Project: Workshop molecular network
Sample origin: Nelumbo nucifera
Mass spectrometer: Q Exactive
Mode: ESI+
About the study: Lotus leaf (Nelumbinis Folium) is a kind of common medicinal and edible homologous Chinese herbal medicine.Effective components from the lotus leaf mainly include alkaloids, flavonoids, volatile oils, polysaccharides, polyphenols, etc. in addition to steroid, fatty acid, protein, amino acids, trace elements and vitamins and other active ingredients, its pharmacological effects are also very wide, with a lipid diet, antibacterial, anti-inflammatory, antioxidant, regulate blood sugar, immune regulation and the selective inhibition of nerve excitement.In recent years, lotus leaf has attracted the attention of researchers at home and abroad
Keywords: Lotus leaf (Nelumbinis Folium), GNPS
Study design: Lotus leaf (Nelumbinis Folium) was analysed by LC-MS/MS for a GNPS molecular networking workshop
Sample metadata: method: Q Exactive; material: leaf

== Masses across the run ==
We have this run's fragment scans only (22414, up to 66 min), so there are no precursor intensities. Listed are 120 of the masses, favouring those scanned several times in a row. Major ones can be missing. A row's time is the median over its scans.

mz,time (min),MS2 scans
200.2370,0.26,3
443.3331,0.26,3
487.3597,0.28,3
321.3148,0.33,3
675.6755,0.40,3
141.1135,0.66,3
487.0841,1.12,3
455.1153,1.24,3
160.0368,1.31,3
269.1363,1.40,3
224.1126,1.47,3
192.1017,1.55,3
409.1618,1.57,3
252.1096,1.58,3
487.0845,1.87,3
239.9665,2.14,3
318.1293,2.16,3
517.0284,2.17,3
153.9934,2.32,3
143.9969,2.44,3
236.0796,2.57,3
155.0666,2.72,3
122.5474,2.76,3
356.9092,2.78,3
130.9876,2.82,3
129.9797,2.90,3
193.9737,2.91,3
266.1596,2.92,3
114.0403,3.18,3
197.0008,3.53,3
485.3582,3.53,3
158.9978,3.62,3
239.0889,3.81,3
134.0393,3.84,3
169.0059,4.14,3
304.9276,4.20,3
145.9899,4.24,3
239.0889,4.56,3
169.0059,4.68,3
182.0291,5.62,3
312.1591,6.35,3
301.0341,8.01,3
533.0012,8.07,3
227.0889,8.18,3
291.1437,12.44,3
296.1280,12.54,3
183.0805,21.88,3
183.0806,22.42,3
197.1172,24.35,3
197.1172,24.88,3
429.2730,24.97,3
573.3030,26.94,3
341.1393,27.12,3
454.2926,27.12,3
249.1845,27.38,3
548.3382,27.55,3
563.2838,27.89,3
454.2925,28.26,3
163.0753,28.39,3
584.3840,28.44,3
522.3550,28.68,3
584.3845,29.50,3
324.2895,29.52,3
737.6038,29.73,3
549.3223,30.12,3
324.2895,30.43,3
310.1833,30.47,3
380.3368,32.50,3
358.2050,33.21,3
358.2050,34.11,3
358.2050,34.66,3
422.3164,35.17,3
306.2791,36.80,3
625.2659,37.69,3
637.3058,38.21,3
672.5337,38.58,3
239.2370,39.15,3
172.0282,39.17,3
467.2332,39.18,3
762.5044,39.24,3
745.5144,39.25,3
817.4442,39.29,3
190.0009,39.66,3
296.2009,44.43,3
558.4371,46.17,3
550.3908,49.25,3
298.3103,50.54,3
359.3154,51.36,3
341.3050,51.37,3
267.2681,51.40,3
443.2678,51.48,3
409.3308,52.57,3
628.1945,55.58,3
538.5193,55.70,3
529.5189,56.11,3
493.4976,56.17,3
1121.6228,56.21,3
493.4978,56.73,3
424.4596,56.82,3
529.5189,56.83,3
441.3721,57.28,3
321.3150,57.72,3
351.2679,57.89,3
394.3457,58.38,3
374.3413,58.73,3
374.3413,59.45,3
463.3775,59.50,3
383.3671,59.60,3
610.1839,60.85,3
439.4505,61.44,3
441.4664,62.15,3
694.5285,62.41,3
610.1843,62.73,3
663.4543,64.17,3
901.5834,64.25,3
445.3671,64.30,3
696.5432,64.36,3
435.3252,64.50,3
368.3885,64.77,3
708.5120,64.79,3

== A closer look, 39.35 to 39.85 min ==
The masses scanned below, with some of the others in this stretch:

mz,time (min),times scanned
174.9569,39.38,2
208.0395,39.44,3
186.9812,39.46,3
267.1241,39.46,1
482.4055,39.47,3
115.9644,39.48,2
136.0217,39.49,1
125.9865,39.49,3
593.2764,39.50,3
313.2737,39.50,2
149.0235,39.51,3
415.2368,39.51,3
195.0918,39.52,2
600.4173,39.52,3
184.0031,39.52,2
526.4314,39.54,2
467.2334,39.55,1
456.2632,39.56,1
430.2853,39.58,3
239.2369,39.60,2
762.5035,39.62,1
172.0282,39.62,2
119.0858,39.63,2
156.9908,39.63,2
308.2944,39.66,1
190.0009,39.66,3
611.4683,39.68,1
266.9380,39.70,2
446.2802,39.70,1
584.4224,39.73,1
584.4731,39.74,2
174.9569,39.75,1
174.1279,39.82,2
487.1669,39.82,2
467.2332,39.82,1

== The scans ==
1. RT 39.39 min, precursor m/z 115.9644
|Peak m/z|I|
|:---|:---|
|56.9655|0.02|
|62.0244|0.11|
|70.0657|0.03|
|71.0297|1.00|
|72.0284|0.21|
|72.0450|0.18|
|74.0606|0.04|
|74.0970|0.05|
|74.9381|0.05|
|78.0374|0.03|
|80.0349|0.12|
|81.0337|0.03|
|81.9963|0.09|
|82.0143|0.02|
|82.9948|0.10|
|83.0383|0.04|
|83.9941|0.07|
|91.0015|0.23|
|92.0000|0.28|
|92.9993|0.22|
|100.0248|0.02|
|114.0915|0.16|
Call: No formula scored well. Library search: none.

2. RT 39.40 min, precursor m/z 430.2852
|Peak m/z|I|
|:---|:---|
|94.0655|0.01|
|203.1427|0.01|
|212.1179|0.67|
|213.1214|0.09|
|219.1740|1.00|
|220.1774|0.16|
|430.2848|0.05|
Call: Tentative composition C28H36N3O+.
Structure candidates for C28H35N3O [M+H]+, most likely first:
  13% CC(C)(C)c1cc(CNC(=Nc2ccccc2)Nc2ccccc2)cc(C(C)(C)C)c1O (in silico)
  87% other
Peaks:
  430.2848 = C28H36N3O+ (precursor)
  219.1740 = C15H23O+
  212.1179 = C13H14N3+

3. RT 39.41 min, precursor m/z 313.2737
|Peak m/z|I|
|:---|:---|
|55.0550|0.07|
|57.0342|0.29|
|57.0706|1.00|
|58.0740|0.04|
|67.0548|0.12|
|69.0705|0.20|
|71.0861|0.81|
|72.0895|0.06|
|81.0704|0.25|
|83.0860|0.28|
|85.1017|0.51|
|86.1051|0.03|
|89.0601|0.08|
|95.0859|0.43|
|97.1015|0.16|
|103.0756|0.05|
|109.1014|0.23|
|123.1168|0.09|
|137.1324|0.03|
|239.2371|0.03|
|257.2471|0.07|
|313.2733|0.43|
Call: Probably MG 16:0, C19H38O4, as [M+H-H2O]+.
Peaks:
  313.2733 = C19H37O3+ (precursor)
  257.2471 = C16H33O2+ loss of C3H4O
  123.1168 = C9H15+ loss of C10H22O3
  109.1014 = C8H13+
  103.0756 = C5H11O2+
  97.1015 = C7H13+
  95.0859 = C7H11+
  85.1017 = C6H13+
  83.0860 = C6H11+
  81.0704 = C6H9+
  71.0861 = C5H11+
  69.0705 = C5H9+
  67.0548 = C5H7+
  57.0706 = C4H9+
  57.0342 = C3H5O+
  55.0550 = C4H7+

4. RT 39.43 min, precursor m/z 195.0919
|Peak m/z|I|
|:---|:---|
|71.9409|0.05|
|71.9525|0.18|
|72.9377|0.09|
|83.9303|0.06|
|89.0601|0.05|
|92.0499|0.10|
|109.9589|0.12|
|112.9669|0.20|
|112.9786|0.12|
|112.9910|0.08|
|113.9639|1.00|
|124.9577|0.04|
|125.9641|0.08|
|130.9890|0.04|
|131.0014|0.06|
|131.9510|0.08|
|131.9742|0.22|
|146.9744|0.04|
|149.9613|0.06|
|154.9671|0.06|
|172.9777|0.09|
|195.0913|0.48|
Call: Likely inorganic or metal-containing ion.

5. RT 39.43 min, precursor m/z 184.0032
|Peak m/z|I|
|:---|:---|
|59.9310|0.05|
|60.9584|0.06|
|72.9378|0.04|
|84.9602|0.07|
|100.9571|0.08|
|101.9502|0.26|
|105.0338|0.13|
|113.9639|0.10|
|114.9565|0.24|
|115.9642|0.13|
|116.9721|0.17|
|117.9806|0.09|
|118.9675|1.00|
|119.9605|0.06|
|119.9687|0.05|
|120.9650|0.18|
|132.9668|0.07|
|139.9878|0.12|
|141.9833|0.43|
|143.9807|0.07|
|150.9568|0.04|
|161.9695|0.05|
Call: Likely inorganic or metal-containing ion.

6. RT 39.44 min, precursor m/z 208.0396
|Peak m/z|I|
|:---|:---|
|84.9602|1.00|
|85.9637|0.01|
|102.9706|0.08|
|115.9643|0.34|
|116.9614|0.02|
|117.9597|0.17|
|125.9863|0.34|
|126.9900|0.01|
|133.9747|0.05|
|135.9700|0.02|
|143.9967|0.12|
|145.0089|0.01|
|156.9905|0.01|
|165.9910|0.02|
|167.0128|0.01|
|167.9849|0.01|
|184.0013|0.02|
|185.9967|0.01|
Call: Likely inorganic or metal-containing ion. This scan alone may not settle the call.

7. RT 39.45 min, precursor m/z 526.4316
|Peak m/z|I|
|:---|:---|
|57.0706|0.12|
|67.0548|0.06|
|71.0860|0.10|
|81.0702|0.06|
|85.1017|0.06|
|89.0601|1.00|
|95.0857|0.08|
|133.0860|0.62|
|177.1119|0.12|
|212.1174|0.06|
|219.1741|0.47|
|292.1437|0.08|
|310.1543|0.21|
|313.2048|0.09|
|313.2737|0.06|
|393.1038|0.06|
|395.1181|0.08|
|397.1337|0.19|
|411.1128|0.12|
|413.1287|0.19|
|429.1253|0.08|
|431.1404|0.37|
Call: Tentative composition C27H60NO8+.
Structure candidates for C27H56O8 [M+NH4]+, most likely first:
  44% CCCCCCCCCCCCCOCCOCCOCCOCCOCCOCCOCCO
  3% CC(C)CCCCCCCCCCOCCOCCOCCOCCOCCOCCOCCO
  53% other
Peaks:
  219.1741 = C15H23O+
  95.0857 = C7H11+
  85.1017 = C6H13+
  81.0702 = C6H9+
  71.0860 = C5H11+
  67.0548 = C5H7+
  57.0706 = C4H9+

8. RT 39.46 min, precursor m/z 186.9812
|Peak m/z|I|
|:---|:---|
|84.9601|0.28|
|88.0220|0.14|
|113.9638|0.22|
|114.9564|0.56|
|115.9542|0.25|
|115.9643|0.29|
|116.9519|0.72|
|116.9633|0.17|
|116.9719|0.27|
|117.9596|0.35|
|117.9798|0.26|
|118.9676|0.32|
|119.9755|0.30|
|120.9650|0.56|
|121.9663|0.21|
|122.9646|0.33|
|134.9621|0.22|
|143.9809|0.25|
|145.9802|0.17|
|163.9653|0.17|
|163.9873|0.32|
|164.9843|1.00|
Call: Likely inorganic or metal-containing ion.

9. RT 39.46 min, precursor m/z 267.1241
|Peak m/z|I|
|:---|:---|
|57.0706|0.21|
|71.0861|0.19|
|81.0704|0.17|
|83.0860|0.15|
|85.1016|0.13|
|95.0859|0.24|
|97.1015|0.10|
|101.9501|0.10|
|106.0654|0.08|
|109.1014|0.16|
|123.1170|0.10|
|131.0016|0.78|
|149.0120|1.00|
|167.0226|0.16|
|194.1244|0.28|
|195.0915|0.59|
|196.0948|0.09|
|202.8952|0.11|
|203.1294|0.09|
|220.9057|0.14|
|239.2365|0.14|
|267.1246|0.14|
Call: Likely metal adduct ion.

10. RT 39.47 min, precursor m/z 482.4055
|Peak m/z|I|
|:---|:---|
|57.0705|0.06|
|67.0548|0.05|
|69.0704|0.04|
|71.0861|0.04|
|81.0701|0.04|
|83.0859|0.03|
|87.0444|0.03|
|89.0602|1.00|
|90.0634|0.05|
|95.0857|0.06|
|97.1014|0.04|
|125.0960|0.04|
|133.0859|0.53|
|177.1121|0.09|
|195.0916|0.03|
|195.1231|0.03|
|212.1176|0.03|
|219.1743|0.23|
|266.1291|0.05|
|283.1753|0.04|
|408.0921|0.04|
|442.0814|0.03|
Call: Ion C25H56NO7+, likely [M+NH4]+ of C25H52O7; structure open. This scan alone may not settle the call.
Structure candidates for C25H52O7 [M+NH4]+, most likely first:
  17% CCCCCCCCCCCCCOCCOCCOCCOCCOCCOCCO
  10% CCCCCCCCCCCC(C)OCCOCCOCCOCCOCCOCCO (in silico)
  3% CC(C)CCCCCCCCCCOCCOCCOCCOCCOCCOCCO
  70% other
Peaks:
  219.1743 = C15H23O+
  95.0857 = C7H11+
  71.0861 = C5H11+
  67.0548 = C5H7+
  57.0705 = C4H9+

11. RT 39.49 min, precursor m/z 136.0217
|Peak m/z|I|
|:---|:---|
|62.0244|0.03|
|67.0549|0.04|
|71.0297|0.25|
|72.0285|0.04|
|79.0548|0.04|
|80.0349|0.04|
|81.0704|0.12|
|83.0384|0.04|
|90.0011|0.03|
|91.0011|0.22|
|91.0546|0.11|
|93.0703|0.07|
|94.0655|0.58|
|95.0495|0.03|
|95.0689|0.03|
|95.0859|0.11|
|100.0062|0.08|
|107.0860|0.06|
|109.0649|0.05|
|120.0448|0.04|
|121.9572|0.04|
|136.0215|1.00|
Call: Tentative composition C7H6NS+. The call may need more than this one scan. Much of the strong signal is not assigned to this ion.

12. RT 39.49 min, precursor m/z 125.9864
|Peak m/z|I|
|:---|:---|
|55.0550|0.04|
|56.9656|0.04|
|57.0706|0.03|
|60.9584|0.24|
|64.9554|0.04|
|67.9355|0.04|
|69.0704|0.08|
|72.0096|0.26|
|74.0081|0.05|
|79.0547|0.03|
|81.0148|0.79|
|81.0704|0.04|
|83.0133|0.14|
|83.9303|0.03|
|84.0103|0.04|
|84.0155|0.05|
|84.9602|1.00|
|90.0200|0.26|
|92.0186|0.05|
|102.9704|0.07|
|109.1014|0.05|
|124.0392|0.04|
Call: No formula scored well. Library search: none.

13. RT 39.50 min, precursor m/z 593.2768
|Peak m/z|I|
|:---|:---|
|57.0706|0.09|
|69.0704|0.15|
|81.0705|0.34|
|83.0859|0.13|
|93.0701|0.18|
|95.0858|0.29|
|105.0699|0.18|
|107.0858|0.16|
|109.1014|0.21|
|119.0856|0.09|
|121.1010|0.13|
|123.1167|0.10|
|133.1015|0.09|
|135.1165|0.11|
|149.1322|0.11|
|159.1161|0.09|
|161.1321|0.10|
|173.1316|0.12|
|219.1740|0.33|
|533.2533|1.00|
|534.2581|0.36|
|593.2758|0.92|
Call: Small ions: 149.1322 C11H17+, 135.1165 C10H15+, 133.1015 C10H13+, 123.1167 C9H15+, 121.1010 C9H13+, 119.0856 C9H11+, 109.1014 C8H13+, 107.0858 C8H11+, 105.0699 C8H9+, 95.0858 C7H11+, 93.0701 C7H9+, 83.0859 C6H11+. No formula scored well. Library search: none.

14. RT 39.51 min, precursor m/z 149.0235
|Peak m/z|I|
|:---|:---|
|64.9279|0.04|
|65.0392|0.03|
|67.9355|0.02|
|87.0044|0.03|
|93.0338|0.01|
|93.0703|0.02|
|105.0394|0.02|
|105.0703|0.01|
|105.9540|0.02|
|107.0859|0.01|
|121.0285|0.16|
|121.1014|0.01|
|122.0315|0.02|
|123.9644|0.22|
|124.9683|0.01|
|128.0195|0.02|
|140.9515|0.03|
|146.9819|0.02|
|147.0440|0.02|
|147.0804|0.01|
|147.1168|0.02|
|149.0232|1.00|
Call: Tentative composition C8H5O3+. May be an in-source fragment.

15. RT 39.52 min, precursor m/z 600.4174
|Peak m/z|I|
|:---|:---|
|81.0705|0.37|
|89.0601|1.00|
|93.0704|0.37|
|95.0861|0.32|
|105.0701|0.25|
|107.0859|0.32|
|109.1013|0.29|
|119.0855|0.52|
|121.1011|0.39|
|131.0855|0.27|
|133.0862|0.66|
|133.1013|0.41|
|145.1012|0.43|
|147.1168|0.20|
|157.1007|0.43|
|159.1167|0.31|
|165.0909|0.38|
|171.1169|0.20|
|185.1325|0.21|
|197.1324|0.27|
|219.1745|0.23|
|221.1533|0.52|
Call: Small ions: 171.1169 C13H15+, 159.1167 C12H15+, 147.1168 C11H15+, 145.1012 C11H13+, 133.1013 C10H13+, 133.0862 C6H13O3+, 131.0855 C10H11+, 121.1011 C9H13+, 119.0855 C9H11+, 109.1013 C8H13+, 107.0859 C8H11+, 105.0701 C8H9+, 95.0861 C7H11+, 93.0704 C7H9+, 89.0601 C4H9O2+. Commonly read as 133.0862 (polyethylene glycol unit), 89.0601 (polyethylene glycol unit), though other structures fit. No formula scored well. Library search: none.

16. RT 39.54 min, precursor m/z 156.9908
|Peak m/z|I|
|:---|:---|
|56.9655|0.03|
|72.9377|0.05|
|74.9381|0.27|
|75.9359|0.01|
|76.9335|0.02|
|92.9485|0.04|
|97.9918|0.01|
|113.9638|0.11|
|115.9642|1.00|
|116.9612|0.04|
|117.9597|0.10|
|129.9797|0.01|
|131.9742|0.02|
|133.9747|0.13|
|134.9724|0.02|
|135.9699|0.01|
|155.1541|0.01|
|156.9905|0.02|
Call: Likely inorganic or metal-containing ion.

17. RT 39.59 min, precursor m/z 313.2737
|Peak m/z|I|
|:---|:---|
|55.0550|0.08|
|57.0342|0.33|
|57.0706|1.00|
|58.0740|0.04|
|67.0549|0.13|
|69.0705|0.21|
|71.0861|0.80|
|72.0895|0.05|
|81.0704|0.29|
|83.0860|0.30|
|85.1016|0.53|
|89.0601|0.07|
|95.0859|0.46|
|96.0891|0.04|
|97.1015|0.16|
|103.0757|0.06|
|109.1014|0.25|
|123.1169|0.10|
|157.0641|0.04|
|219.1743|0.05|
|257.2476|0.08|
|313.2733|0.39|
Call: Lipid MG 16:0 (C19H38O4, [M+H-H2O]+); chains and positions are not fixed.
Peaks:
  313.2733 = C19H37O3+ (precursor)
  257.2476 = C16H33O2+ loss of C3H4O
  123.1169 = C9H15+ loss of C10H22O3
  109.1014 = C8H13+
  103.0757 = C5H11O2+
  97.1015 = C7H13+
  95.0859 = C7H11+
  85.1016 = C6H13+
  83.0860 = C6H11+
  81.0704 = C6H9+
  71.0861 = C5H11+
  69.0705 = C5H9+
  67.0549 = C5H7+
  57.0706 = C4H9+
  57.0342 = C3H5O+
  55.0550 = C4H7+

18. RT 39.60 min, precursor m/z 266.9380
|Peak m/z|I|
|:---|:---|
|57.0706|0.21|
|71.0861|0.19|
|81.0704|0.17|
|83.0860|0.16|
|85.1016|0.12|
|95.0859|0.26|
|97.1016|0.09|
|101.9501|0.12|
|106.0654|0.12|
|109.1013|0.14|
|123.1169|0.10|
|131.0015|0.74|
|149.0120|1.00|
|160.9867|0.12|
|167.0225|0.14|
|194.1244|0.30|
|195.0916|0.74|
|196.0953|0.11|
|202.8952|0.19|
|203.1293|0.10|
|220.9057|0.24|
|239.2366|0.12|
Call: No formula scored well. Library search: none.

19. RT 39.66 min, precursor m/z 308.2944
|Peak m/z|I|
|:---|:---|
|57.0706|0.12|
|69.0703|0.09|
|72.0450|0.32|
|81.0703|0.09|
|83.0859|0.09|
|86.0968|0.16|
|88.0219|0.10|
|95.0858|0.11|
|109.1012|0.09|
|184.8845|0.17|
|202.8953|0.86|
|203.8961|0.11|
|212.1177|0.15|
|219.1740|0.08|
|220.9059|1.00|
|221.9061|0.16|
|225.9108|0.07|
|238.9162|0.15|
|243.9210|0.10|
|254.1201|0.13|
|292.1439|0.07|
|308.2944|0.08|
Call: Tentative composition C20H38NO+. Much of the strong signal is not assigned to this ion.

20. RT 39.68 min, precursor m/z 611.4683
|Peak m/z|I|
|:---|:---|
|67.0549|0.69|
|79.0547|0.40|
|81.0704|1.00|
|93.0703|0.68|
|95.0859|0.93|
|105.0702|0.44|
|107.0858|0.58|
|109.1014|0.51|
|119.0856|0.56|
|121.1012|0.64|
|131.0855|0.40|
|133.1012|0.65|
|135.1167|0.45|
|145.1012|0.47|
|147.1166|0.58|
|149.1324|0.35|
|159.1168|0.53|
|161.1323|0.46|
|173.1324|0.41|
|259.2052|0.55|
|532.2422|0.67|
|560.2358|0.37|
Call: Ion formula C39H63O5+; adduct and structure open.
Peaks:
  259.2052 = C18H27O+
  173.1324 = C13H17+
  161.1323 = C12H17+
  159.1168 = C12H15+
  149.1324 = C11H17+
  147.1166 = C11H15+
  145.1012 = C11H13+
  135.1167 = C10H15+
  133.1012 = C10H13+
  131.0855 = C10H11+
  121.1012 = C9H13+
  119.0856 = C9H11+
  109.1014 = C8H13+
  107.0858 = C8H11+
  105.0702 = C8H9+
  95.0859 = C7H11+
  93.0703 = C7H9+
  81.0704 = C6H9+
  79.0547 = C6H7+
  67.0549 = C5H7+

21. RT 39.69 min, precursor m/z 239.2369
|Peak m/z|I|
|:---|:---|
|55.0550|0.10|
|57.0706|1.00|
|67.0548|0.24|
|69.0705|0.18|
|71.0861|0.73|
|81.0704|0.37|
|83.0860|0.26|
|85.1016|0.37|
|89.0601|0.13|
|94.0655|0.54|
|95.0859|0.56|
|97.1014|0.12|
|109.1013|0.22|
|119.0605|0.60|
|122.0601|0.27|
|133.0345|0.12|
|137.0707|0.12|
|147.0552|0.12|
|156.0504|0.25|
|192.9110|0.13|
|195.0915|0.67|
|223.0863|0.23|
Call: Ion formula C16H31O+; adduct and structure open.
Peaks:
  109.1013 = C8H13+ loss of C8H18O
  97.1014 = C7H13+ loss of C9H18O
  95.0859 = C7H11+ loss of C9H20O
  85.1016 = C6H13+ loss of C10H18O
  83.0860 = C6H11+ loss of C10H20O
  81.0704 = C6H9+ loss of C10H22O
  71.0861 = C5H11+ loss of C11H20O
  69.0705 = C5H9+ loss of C11H22O
  67.0548 = C5H7+ loss of C11H24O
  57.0706 = C4H9+ loss of C12H22O
  55.0550 = C4H7+ loss of C12H24O

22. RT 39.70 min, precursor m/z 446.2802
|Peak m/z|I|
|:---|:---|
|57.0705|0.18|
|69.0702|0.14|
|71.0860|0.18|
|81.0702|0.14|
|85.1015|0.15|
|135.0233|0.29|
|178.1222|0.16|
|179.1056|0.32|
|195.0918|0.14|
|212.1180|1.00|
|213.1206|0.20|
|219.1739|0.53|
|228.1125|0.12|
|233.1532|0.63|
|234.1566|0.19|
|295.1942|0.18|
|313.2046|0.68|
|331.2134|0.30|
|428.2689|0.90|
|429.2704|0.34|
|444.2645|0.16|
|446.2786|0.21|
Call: Ion C28H36N3O2+; neutral C28H35N3O2, RDBE 13; structure open.
Peaks:
  446.2786 = C28H36N3O2+ (precursor)
  428.2689 = C28H34N3O+ loss of H2O
  313.2046 = C20H27NO2+•
  295.1942 = C20H25NO+•
  233.1532 = C15H21O2+
  228.1125 = C13H14N3O+
  219.1739 = C15H23O+
  212.1180 = C13H14N3+
  195.0918 = C13H11N2+
  179.1056 = C9H13N3O+•
  178.1222 = C11H16NO+
  85.1015 = C6H13+
  81.0702 = C6H9+
  71.0860 = C5H11+
  69.0702 = C5H9+
  57.0705 = C4H9+

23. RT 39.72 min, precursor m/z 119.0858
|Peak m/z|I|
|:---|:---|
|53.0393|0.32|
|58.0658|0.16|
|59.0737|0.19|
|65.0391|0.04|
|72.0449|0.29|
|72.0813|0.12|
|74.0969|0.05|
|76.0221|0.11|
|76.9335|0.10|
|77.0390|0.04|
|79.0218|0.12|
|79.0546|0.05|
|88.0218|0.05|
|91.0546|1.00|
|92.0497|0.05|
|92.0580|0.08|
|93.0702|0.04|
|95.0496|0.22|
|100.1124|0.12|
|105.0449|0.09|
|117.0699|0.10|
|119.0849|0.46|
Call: Tentative composition C9H11+. May be an in-source fragment.

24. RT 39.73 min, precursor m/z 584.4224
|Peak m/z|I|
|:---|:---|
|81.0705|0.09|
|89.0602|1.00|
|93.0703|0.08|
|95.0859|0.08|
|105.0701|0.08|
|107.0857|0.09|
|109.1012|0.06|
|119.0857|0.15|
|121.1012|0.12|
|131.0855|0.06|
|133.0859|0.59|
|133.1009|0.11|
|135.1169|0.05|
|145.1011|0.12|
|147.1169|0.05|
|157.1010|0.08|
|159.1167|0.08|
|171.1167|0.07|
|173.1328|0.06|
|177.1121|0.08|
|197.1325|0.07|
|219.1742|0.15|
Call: Small ions: 173.1328 C13H17+, 171.1167 C13H15+, 159.1167 C12H15+, 157.1010 C12H13+, 147.1169 C11H15+, 145.1011 C11H13+, 135.1169 C10H15+, 133.1009 C10H13+, 133.0859 C6H13O3+, 131.0855 C10H11+, 121.1012 C9H13+, 119.0857 C9H11+, 109.1012 C8H13+, 107.0857 C8H11+, 105.0701 C8H9+, 95.0859 C7H11+, 93.0703 C7H9+, 89.0602 C4H9O2+. Commonly read as 133.0859 (polyethylene glycol unit), 89.0602 (polyethylene glycol unit), though other structures fit. No formula scored well. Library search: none.

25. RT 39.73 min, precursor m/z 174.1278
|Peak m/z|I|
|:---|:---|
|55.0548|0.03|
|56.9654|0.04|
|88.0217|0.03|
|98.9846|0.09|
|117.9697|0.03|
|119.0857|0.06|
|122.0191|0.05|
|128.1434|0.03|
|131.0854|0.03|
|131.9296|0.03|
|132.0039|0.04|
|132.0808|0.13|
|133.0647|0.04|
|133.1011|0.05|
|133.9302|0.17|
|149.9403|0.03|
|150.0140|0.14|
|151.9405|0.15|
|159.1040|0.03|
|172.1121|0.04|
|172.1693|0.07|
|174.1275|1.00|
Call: Mass differences fit C3H6 to 132.0808. Small ions: 172.1121 C12H14N+, 133.1011 C10H13+, 132.0808 C9H10N+, 131.0854 C10H11+, 119.0857 C9H11+. No formula scored well. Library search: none.

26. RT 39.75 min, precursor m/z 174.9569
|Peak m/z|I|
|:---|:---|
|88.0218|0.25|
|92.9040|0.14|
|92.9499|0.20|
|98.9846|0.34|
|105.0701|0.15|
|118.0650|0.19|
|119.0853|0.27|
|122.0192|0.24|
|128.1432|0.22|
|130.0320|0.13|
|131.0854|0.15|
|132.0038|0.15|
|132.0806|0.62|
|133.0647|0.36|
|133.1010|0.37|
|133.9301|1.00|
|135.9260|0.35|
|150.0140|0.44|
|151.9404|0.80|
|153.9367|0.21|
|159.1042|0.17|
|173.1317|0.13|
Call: No formula scored well. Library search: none.

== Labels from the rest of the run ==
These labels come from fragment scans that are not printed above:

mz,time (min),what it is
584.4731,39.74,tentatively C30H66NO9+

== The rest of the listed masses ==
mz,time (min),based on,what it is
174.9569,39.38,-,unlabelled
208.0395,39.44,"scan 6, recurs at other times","probably an inorganic or metal-containing ion (perhaps background, or a peak's tail)"
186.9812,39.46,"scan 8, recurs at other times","probably an inorganic or metal-containing ion (perhaps background, or a peak's tail)"
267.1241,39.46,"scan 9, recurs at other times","probably a metal adduct ion (perhaps background, or a peak's tail)"
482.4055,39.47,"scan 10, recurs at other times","probably C25H52O7 [M+NH4]+ (perhaps background, or a peak's tail)"
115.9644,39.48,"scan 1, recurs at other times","unlabelled (perhaps background, or a peak's tail)"
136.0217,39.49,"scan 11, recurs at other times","tentatively C7H6NS+ (the spectrum may be mixed) (perhaps background, or a peak's tail)"
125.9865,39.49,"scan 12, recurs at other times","unlabelled (perhaps background, or a peak's tail)"
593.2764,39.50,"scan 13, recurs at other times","unlabelled (perhaps background, or a peak's tail)"
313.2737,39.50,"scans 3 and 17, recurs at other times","likely MG 16:0, C19H38O4 [M+H-H2O]+ (perhaps background, or a peak's tail)"
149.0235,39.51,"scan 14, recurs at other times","tentatively C8H5O3+ (perhaps background, or a peak's tail)"
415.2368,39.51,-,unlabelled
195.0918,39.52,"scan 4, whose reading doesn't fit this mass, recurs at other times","unlabelled (perhaps background, or a peak's tail)"
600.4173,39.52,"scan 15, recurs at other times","unlabelled (perhaps background, or a peak's tail)"
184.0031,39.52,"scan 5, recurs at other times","probably an inorganic or metal-containing ion (perhaps background, or a peak's tail)"
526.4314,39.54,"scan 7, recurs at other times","tentatively C27H60NO8+ (perhaps background, or a peak's tail)"
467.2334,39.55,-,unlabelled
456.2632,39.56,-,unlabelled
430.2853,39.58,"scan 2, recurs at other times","tentatively C28H36N3O+ (perhaps background, or a peak's tail)"
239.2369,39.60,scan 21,C16H31O+
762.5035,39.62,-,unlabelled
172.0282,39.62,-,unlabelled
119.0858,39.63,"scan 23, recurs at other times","tentatively C9H11+ (perhaps background, or a peak's tail)"
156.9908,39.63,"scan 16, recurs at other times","probably an inorganic or metal-containing ion (perhaps background, or a peak's tail)"
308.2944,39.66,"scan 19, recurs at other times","tentatively C20H38NO+ (the spectrum may be mixed) (perhaps background, or a peak's tail)"
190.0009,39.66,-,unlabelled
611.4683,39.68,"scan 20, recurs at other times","C39H63O5+ (perhaps background, or a peak's tail)"
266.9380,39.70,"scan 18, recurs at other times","unlabelled (perhaps background, or a peak's tail)"
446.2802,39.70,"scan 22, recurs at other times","C28H36N3O2+ (perhaps background, or a peak's tail)"
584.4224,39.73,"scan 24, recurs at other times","unlabelled (perhaps background, or a peak's tail)"
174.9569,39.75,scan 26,unlabelled
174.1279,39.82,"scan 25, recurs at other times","unlabelled (perhaps background, or a peak's tail)"
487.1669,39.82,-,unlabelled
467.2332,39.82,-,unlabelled